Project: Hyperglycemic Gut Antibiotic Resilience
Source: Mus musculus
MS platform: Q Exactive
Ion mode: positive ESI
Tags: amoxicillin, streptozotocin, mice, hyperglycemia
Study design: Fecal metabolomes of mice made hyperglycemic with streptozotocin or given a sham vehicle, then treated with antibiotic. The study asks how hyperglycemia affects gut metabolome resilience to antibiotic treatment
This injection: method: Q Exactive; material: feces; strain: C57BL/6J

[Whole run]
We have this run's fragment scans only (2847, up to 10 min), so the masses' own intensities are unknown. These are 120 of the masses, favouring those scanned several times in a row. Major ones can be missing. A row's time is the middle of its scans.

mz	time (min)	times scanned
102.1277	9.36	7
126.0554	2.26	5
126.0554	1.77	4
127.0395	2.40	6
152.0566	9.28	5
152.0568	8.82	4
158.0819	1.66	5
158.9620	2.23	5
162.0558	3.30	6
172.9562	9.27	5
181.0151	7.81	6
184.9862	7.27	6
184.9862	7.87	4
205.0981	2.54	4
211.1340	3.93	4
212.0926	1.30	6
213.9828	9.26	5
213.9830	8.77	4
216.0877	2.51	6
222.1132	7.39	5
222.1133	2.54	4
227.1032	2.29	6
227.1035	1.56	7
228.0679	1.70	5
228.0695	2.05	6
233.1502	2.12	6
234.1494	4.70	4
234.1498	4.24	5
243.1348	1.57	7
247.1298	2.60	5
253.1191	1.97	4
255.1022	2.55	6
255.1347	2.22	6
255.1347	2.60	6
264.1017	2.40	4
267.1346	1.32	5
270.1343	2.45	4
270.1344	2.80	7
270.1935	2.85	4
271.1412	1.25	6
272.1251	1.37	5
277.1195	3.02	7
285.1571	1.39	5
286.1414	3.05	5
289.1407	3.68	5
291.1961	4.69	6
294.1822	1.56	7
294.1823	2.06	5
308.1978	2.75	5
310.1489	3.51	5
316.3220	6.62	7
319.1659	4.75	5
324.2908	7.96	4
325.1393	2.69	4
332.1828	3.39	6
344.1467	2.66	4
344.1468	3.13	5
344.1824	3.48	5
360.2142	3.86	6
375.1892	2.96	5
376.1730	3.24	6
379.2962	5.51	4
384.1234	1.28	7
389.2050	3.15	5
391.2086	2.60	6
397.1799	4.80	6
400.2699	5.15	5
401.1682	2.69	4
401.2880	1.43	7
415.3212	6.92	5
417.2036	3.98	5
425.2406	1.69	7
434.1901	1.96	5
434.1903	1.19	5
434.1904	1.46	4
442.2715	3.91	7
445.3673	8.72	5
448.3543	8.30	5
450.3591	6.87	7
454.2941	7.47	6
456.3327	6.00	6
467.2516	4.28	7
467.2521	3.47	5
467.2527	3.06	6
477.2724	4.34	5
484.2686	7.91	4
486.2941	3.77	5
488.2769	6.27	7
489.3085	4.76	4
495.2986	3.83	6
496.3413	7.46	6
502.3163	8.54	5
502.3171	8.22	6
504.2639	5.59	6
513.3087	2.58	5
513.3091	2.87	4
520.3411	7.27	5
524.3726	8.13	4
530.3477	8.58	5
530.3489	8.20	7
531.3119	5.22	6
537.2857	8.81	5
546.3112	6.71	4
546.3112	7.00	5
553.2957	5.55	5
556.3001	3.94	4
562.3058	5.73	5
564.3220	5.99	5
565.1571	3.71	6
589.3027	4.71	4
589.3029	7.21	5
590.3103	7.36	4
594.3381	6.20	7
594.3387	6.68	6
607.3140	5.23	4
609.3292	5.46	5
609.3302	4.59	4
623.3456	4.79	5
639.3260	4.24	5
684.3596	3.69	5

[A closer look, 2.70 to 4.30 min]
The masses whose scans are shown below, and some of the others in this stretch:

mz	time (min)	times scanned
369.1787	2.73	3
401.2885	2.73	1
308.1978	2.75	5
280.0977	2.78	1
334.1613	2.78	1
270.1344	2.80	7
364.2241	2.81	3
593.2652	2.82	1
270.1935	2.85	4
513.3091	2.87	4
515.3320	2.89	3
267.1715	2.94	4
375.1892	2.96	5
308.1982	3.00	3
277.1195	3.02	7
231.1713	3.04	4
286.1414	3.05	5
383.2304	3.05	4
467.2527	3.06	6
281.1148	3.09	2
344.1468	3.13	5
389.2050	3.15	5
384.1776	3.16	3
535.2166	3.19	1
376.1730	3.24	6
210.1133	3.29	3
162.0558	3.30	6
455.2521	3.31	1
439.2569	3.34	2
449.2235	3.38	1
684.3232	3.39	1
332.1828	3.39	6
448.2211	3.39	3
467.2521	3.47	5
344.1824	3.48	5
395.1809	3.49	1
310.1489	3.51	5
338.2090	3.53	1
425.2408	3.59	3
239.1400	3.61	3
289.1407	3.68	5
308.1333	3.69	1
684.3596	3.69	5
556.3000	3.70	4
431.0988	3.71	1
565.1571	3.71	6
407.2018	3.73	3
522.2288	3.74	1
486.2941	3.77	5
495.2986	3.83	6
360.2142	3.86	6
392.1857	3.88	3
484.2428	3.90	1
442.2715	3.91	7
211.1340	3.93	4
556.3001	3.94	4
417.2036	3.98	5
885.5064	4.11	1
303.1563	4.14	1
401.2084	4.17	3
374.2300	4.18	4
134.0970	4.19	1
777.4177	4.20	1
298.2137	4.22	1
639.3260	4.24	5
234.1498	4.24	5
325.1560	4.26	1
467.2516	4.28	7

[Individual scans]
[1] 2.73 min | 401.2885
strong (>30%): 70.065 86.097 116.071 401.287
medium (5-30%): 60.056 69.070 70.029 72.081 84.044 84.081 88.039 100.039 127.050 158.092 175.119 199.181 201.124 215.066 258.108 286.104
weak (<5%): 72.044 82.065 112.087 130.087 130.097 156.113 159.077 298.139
[M+H]+ of C18H36N6O4; probably isoleucylleucylarginine, CCC(C)C(N)C(=O)NC(CC(C)C)C(=O)NC(CCCN=C(N)N)C(=O)O or a near isomer. Confidence 0.89. Class: Polypeptides.
Peak assignments:
m/z 401.287 precursor
m/z 201.124 C9H17N2O3+
m/z 199.181 C11H23N2O+
m/z 175.119 C6H15N4O2+
m/z 159.077 C6H11N2O3+
m/z 158.092 C6H12N3O2+
m/z 130.097 C5H12N3O+
m/z 130.087 C6H12NO2+
m/z 127.050 C5H7N2O2+
m/z 116.071 C5H10NO2+
m/z 100.039 C4H6NO2+
m/z 88.039 C3H6NO2+
m/z 86.097 C5H12N+
m/z 84.081 C5H10N+
m/z 84.044 C4H6NO+
m/z 82.065 C5H8N+
m/z 72.081 C4H10N+
m/z 70.065 C4H8N+
m/z 70.029 C3H4NO+
m/z 69.070 C5H9+

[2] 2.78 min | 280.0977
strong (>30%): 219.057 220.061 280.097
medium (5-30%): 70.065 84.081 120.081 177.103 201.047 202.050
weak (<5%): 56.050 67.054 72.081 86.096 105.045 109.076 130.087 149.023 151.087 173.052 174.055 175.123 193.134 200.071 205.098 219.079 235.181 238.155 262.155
Reads as calcium adduct ion (CaC11H18N3O3+). Confidence 0.67.

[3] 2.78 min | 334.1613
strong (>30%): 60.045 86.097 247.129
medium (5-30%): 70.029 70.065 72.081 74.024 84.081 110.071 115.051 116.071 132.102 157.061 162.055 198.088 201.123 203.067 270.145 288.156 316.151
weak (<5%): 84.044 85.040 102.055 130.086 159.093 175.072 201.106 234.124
Tentatively Ser-Asp-Ile, CCC(C)C(NC(=O)C(CC(=O)O)NC(=O)C(N)CO)C(=O)O or a related isomer (C13H23N3O7, [M+H]+). Confidence 0.51. Class: Polypeptides.
Peak assignments:
m/z 316.151 C13H22N3O6+ (loss of H2O)
m/z 288.156 C12H22N3O5+ (loss of CH2O2)
m/z 270.145 C12H20N3O4+ (loss of CH2O2 + H2O)
m/z 247.129 C10H19N2O5+ (loss of C3H5NO2)
m/z 234.124 C12H16N3O2+
m/z 203.067 C7H11N2O5+
m/z 201.123 C9H17N2O3+
m/z 198.088 C8H12N3O3+
m/z 162.055 C9H8NO2+
m/z 157.061 C6H9N2O3+
m/z 132.102 C6H14NO2+
m/z 130.086 C6H12NO2+
m/z 116.071 C5H10NO2+
m/z 115.051 C4H7N2O2+
m/z 110.071 C5H8N3+
m/z 86.097 C5H12N+
m/z 85.040 C3H5N2O+
m/z 84.081 C5H10N+
m/z 84.044 C4H6NO+
m/z 74.024 C2H4NO2+
m/z 72.081 C4H10N+
m/z 70.065 C4H8N+
m/z 70.029 C3H4NO+
m/z 60.045 C2H6NO+
Chance of each structure for C13H23N3O7 [M+H]+:
Ser-Asp-Ile, CCC(C)C(NC(=O)C(CC(=O)O)NC(=O)C(N)CO)C(=O)O (0.06)
Ser-Asp-Leu, CC(C)CC(NC(=O)C(CC(=O)O)NC(=O)C(N)CO)C(=O)O (0.05)
something else (0.89)

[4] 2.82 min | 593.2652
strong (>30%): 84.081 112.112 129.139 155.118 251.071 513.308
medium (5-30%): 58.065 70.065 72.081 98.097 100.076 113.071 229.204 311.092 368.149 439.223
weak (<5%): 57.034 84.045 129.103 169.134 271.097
Ion formula probably C28H41N4O8S+. Confidence 0.53.
Peak assignments:
m/z 513.308 C28H41N4O5+ (loss of SO3)
m/z 169.134 C9H17N2O+
m/z 155.118 C8H15N2O+
m/z 129.139 C7H17N2+
m/z 113.071 C5H9N2O+
m/z 112.112 C7H14N+
m/z 100.076 C5H10NO+
m/z 98.097 C6H12N+
m/z 84.081 C5H10N+
m/z 72.081 C4H10N+
m/z 70.065 C4H8N+
m/z 58.065 C3H8N+
m/z 57.034 C3H5O+

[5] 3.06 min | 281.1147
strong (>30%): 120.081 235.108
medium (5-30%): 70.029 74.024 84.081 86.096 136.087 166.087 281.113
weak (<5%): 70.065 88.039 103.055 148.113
[M+H]+ of C13H16N2O5; probably Asp-Phe, NC(CC(=O)O)C(=O)NC(Cc1ccccc1)C(=O)O or a near isomer. Confidence 0.71. Class: Carboxylic acids and derivatives.
Peak assignments:
m/z 281.113 precursor
m/z 235.108 C12H15N2O3+ (loss of CH2O2)
m/z 166.087 C9H12NO2+
m/z 148.113 C10H14N+
m/z 120.081 C8H10N+
m/z 103.055 C8H7+
m/z 86.096 C5H12N+
m/z 84.081 C5H10N+
m/z 74.024 C2H4NO2+
m/z 70.065 C4H8N+
m/z 70.029 C3H4NO+

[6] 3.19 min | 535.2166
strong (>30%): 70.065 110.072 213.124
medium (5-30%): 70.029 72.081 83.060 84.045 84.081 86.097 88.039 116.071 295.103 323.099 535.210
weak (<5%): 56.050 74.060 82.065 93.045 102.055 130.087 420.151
Ion formula probably C23H31N6O9+. Confidence 0.61.
Peak assignments:
m/z 535.210 precursor
m/z 323.099 C13H15N4O6+
m/z 213.124 C10H17N2O3+
m/z 130.087 C6H12NO2+
m/z 116.071 C5H10NO2+
m/z 110.072 C5H8N3+
m/z 88.039 C3H6NO2+
m/z 86.097 C5H12N+
m/z 84.081 C5H10N+
m/z 84.045 C4H6NO+
m/z 83.060 C4H7N2+
m/z 72.081 C4H10N+
m/z 70.065 C4H8N+
m/z 70.029 C3H4NO+
m/z 56.050 C3H6N+

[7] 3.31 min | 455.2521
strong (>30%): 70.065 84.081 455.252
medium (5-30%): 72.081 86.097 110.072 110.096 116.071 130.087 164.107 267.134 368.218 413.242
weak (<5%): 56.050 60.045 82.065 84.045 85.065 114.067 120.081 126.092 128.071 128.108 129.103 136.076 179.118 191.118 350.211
Likely formula C21H34N4O7 ([M+H]+, ion C21H35N4O7+). Confidence 0.79.
Peak assignments:
m/z 455.252 precursor
m/z 413.242 C19H33N4O6+ (loss of C2H2O)
m/z 368.218 C18H30N3O5+ (loss of C3H5NO2)
m/z 267.134 C13H19N2O4+
m/z 191.118 C11H15N2O+
m/z 179.118 C10H15N2O+
m/z 164.107 C10H14NO+
m/z 136.076 C8H10NO+
m/z 130.087 C6H12NO2+
m/z 129.103 C6H13N2O+
m/z 128.108 C7H14NO+
m/z 128.071 C6H10NO2+
m/z 126.092 C7H12NO+
m/z 120.081 C8H10N+
m/z 116.071 C5H10NO2+
m/z 114.067 C4H8N3O+
m/z 110.096 C7H12N+
m/z 110.072 C5H8N3+
m/z 86.097 C5H12N+
m/z 85.065 C5H9O+
m/z 84.081 C5H10N+
m/z 84.045 C4H6NO+
m/z 82.065 C5H8N+
m/z 72.081 C4H10N+
m/z 70.065 C4H8N+
m/z 60.045 C2H6NO+
m/z 56.050 C3H6N+

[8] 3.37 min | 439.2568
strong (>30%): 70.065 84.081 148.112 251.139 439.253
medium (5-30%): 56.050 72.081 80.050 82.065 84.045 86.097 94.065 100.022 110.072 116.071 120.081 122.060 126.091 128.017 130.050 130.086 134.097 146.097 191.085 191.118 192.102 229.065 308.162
Small ions: 148.112 C10H14N+, 146.097 C10H12N+, 134.097 C9H12N+, 130.050 C5H8NO3+, 120.081 C8H10N+, 116.071 C5H10NO2+, 94.065 C6H8N+, 86.097 C5H12N+, 84.081 C5H10N+, 84.045 C4H6NO+, 82.065 C5H8N+, 80.050 C5H6N+, 72.081 C4H10N+, 70.065 C4H8N+, 56.050 C3H6N+. Possible markers: 86.097 (leucine or isoleucine immonium), 84.081 (lysine or pipecolate immonium), 70.065 (proline immonium). Tentative formulas, best first: C21H35N4O6+, score 0.12. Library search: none.

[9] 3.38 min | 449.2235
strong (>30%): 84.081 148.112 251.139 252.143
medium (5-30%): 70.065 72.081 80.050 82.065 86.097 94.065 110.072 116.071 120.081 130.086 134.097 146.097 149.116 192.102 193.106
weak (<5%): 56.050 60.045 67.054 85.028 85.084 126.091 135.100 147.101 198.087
Small ions: 148.112 C10H14N+, 146.097 C10H12N+, 134.097 C9H12N+, 120.081 C8H10N+, 116.071 C5H10NO2+, 94.065 C6H8N+, 86.097 C5H12N+, 84.081 C5H10N+, 82.065 C5H8N+, 80.050 C5H6N+, 72.081 C4H10N+, 70.065 C4H8N+. Possible markers: 84.081 (lysine or pipecolate immonium), 70.065 (proline immonium). No formula scored well. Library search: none.

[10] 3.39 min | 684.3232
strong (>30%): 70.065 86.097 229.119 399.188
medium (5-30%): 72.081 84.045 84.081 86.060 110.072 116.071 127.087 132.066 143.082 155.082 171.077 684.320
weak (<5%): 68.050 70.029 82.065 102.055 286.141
Small ions: 171.077 C7H11N2O3+, 132.066 C5H10NO3+, 116.071 C5H10NO2+, 86.097 C5H12N+, 86.060 C4H8NO+, 84.081 C5H10N+, 84.045 C4H6NO+, 72.081 C4H10N+, 70.065 C4H8N+. Possible markers: 86.097 (leucine or isoleucine immonium), 84.081 (lysine or pipecolate immonium), 70.065 (proline immonium). No formula scored well. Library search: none.

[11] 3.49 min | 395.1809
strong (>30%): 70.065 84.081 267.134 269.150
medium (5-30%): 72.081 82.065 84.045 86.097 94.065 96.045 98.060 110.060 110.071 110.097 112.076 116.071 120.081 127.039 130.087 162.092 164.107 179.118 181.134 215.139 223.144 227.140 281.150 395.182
Small ions: 120.081 C8H10N+, 116.071 C5H10NO2+, 112.076 C6H10NO+, 110.097 C7H12N+, 94.065 C6H8N+, 86.097 C5H12N+, 84.081 C5H10N+, 84.045 C4H6NO+, 82.065 C5H8N+, 72.081 C4H10N+, 70.065 C4H8N+. Possible markers: 86.097 (leucine or isoleucine immonium), 84.081 (lysine or pipecolate immonium), 70.065 (proline immonium). No formula scored well. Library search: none.

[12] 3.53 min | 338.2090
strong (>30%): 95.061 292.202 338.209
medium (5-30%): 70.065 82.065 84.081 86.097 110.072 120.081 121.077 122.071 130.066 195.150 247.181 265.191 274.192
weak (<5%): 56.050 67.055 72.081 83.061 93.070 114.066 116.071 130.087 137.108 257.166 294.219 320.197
Losses from the precursor: CH2O2 to 292.202, CH2O2 + H2O to 274.192. Tentative formulas, best first: C17H28N3O4+, score 0.89. If right, neutral C17H27N3O4, [M+H]+. If C17H28N3O4+: peaks explained: 320.197 C17H26N3O3+, 294.219 C16H28N3O2+, 292.202 C16H26N3O2+, 274.192 C16H24N3O+, 265.191 C15H25N2O2+, 257.166 C16H21N2O+, 247.181 C15H23N2O+, 195.150 C11H19N2O+, 137.108 C8H13N2+, 130.087 C6H12NO2+, 130.066 C9H8N+, 122.071 C6H8N3+, 121.077 C7H9N2+, 120.081 C8H10N+, 116.071 C5H10NO2+, 114.066 C4H8N3O+, 110.072 C5H8N3+, 95.061 C5H7N2+, 93.070 C7H9+, 86.097 C5H12N+, 84.081 C5H10N+, 83.061 C4H7N2+, 82.065 C5H8N+, 72.081 C4H10N+, 70.065 C4H8N+, 67.055 C5H7+, 56.050 C3H6N+. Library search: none.

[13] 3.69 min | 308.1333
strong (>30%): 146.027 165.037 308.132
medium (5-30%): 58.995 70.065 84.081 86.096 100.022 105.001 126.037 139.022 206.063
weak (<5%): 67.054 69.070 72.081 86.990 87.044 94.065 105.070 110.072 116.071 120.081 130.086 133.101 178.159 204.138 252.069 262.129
Tentative formulas, best first: C16H22NO3S+, score 0.78. If right, neutral C16H21NO3S, [M+H]+. If C16H22NO3S+: assigned product ions: 252.069 C12H14NO3S+, 206.063 C11H12NOS+, 204.138 C13H18NO+, 178.159 C12H20N+, 165.037 C9H9OS+, 146.027 C5H8NO2S+, 139.022 C7H7OS+, 133.101 C10H13+, 130.086 C6H12NO2+, 126.037 C6H8NS+, 120.081 C8H10N+, 116.071 C5H10NO2+, 105.070 C8H9+, 105.001 C3H5O2S+, 100.022 C4H6NS+, 94.065 C6H8N+, 87.044 C4H7O2+, 86.990 C3H3OS+, 86.096 C5H12N+, 84.081 C5H10N+, 72.081 C4H10N+, 70.065 C4H8N+, 69.070 C5H9+, 67.054 C5H7+, 58.995 C2H3S+. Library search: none.

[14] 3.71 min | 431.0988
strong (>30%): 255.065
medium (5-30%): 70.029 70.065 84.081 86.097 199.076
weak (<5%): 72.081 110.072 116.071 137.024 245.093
Losses from the precursor: C6H8O6 to 255.065. Small ions: 86.097 C5H12N+, 84.081 C5H10N+, 70.065 C4H8N+, 70.029 C3H4NO+. No formula scored well. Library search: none.

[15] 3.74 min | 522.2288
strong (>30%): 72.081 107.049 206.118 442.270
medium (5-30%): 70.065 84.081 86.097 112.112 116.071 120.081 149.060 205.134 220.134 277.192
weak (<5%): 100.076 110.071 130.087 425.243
Losses from the precursor: SO3 to 442.270. Small ions: 120.081 C8H10N+, 116.071 C5H10NO2+, 112.112 C7H14N+, 86.097 C5H12N+, 84.081 C5H10N+, 72.081 C4H10N+, 70.065 C4H8N+. Possible markers: 84.081 (lysine or pipecolate immonium), 70.065 (proline immonium). No formula scored well. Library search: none.

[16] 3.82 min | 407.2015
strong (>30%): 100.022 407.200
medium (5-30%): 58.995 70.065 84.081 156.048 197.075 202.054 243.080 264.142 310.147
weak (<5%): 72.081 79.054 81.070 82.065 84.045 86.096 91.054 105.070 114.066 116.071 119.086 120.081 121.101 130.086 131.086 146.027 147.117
Small ions: 147.117 C11H15+, 120.081 C8H10N+, 119.086 C9H11+, 116.071 C5H10NO2+, 105.070 C8H9+, 91.054 C7H7+, 86.096 C5H12N+, 84.081 C5H10N+, 84.045 C4H6NO+, 82.065 C5H8N+, 81.070 C6H9+, 72.081 C4H10N+, 70.065 C4H8N+. Possible markers: 84.081 (lysine or pipecolate immonium), 70.065 (proline immonium). Tentative formulas, best first: C21H31N2O4S+, score 0.27. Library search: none.

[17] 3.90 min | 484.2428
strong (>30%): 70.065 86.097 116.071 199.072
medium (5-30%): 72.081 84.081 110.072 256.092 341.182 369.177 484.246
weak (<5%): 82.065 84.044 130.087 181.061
Small ions: 116.071 C5H10NO2+, 86.097 C5H12N+, 84.081 C5H10N+, 72.081 C4H10N+, 70.065 C4H8N+. Possible markers: 84.081 (lysine or pipecolate immonium), 70.065 (proline immonium). No formula scored well. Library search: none.

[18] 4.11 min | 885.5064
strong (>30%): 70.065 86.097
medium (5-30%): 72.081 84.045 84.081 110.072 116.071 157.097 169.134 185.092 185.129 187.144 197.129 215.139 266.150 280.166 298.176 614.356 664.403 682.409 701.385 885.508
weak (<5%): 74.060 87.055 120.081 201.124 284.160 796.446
Small ions: 116.071 C5H10NO2+, 86.097 C5H12N+, 84.081 C5H10N+, 84.045 C4H6NO+, 72.081 C4H10N+, 70.065 C4H8N+. Possible markers: 86.097 (leucine or isoleucine immonium), 84.081 (lysine or pipecolate immonium), 70.065 (proline immonium). No formula scored well. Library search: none.

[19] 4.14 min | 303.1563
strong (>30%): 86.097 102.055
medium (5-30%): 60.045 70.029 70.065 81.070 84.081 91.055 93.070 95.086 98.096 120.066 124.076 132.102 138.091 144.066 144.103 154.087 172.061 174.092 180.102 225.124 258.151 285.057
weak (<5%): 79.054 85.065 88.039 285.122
Likely formula C13H22N2O6 ([M+H]+, ion C13H23N2O6+). Confidence 0.82.
Peak assignments:
m/z 225.124 C11H17N2O3+ (loss of C2H6O3)
m/z 180.102 C10H14NO2+
m/z 174.092 C11H12NO+
m/z 172.061 C7H10NO4+
m/z 154.087 C8H12NO2+
m/z 144.103 C7H14NO2+
m/z 144.066 C6H10NO3+
m/z 138.091 C8H12NO+
m/z 132.102 C6H14NO2+
m/z 124.076 C7H10NO+
m/z 120.066 C4H10NO3+
m/z 102.055 C4H8NO2+
m/z 98.096 C6H12N+
m/z 95.086 C7H11+
m/z 93.070 C7H9+
m/z 91.055 C7H7+
m/z 88.039 C3H6NO2+
m/z 86.097 C5H12N+
m/z 85.065 C5H9O+
m/z 84.081 C5H10N+
m/z 81.070 C6H9+
m/z 79.054 C6H7+
m/z 70.065 C4H8N+
m/z 70.029 C3H4NO+
m/z 60.045 C2H6NO+

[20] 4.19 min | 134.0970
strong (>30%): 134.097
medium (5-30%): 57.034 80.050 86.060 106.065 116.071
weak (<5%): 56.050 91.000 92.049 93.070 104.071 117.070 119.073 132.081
Composition C9H12N+; not identified further. May be an in-source fragment.

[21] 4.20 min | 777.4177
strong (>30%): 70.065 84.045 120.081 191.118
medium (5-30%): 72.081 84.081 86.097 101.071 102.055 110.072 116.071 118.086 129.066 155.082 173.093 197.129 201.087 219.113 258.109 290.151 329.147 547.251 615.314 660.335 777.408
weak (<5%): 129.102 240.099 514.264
Likely formula C36H56N8O11 ([M+H]+, ion C36H57N8O11+). Confidence 0.73.
Peak assignments:
m/z 777.408 precursor
m/z 660.335 C31H46N7O9+
m/z 290.151 C15H20N3O3+
m/z 219.113 C12H15N2O2+
m/z 201.087 C8H13N2O4+
m/z 197.129 C10H17N2O2+
m/z 191.118 C11H15N2O+
m/z 173.093 C7H13N2O3+
m/z 155.082 C7H11N2O2+
m/z 129.102 C6H13N2O+
m/z 129.066 C5H9N2O2+
m/z 120.081 C8H10N+
m/z 118.086 C5H12NO2+
m/z 116.071 C5H10NO2+
m/z 110.072 C5H8N3+
m/z 102.055 C4H8NO2+
m/z 101.071 C4H9N2O+
m/z 86.097 C5H12N+
m/z 84.081 C5H10N+
m/z 84.045 C4H6NO+
m/z 72.081 C4H10N+
m/z 70.065 C4H8N+

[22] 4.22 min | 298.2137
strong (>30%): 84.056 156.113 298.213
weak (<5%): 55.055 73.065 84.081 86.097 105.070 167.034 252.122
Ion formula probably C15H28N3O3+. This ion alone may not settle the call. Confidence 0.51.
Peak assignments:
m/z 298.213 precursor
m/z 156.113 C7H14N3O+
m/z 105.070 C8H9+
m/z 84.081 C5H10N+
m/z 84.056 C3H6N3+
m/z 73.065 C4H9O+
m/z 55.055 C4H7+

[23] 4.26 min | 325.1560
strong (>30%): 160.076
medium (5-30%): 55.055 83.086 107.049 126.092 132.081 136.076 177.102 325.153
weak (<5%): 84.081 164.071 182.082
Tentatively O=C(CCc1ccc(O)cc1)NCCc1c[nH]c2ccc(O)cc12 (C19H20N2O3, [M+H]+). Confidence 0.64.
Peak assignments:
m/z 325.153 precursor
m/z 182.082 C9H12NO3+
m/z 177.102 C10H13N2O+
m/z 164.071 C9H10NO2+
m/z 160.076 C10H10NO+
m/z 136.076 C8H10NO+
m/z 132.081 C9H10N+
m/z 126.092 C7H12NO+
m/z 107.049 C7H7O+
m/z 84.081 C5H10N+
m/z 83.086 C6H11+
m/z 55.055 C4H7+
Chance of each structure for C19H20N2O3 [M+H]+:
O=C(CCc1ccc(O)cc1)NCCc1c[nH]c2ccc(O)cc12 (0.64)
something else (0.36)

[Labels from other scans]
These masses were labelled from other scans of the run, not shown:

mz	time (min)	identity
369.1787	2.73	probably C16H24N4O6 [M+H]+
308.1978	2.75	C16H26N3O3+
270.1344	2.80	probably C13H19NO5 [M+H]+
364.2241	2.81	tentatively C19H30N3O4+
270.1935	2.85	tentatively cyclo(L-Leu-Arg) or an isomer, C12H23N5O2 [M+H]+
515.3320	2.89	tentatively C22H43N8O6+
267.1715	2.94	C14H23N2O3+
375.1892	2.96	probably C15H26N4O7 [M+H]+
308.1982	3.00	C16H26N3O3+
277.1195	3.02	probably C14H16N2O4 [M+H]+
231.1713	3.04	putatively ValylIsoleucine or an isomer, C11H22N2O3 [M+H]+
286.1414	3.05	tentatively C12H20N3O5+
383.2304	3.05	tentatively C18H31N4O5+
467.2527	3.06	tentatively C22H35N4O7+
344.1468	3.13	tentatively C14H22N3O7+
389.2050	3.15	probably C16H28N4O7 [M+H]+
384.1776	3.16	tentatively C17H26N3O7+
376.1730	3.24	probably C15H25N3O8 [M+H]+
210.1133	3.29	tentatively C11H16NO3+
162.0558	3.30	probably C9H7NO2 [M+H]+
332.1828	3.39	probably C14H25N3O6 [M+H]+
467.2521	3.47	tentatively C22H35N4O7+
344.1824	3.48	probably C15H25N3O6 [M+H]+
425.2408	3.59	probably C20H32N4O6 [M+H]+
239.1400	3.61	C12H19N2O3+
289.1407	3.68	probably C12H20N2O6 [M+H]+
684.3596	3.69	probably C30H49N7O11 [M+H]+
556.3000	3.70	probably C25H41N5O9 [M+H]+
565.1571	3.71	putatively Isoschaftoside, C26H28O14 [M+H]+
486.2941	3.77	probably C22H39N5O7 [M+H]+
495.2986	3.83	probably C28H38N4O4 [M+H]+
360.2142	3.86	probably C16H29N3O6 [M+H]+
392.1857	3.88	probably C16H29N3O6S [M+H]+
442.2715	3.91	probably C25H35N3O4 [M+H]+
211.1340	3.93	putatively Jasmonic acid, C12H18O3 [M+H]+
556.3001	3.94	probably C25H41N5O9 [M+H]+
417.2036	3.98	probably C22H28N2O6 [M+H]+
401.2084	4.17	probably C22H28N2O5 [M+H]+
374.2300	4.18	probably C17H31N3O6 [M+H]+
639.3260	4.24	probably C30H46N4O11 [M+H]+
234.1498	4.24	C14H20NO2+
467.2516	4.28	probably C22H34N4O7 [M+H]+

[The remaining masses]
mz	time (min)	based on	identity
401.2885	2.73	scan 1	likely isoleucylleucylarginine or an isomer, C18H36N6O4 [M+H]+
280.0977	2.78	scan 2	probably a calcium adduct ion
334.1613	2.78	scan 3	tentatively Ser-Asp-Ile or an isomer, C13H23N3O7 [M+H]+
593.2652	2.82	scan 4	tentatively C28H41N4O8S+
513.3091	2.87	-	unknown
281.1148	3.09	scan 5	likely Asp-Phe or an isomer, C13H16N2O5 [M+H]+
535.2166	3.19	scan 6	tentatively C23H31N6O9+
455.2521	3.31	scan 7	probably C21H34N4O7 [M+H]+
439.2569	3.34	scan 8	unknown
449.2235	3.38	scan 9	unknown
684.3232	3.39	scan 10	unknown
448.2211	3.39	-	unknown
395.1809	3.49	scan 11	unknown
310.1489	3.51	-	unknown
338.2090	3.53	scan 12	unknown
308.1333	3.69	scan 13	unknown
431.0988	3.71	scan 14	unknown
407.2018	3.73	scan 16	unknown
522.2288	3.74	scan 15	unknown
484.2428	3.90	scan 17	unknown
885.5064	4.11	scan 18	unknown
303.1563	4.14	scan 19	probably C13H22N2O6 [M+H]+
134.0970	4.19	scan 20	probably C9H12N+
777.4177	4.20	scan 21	probably C36H56N8O11 [M+H]+
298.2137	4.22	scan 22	tentatively C15H28N3O3+
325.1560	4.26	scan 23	tentatively O=C(CCc1ccc(O)cc1)NCCc1c[nH]c2ccc(O)cc12, C19H20N2O3 [M+H]+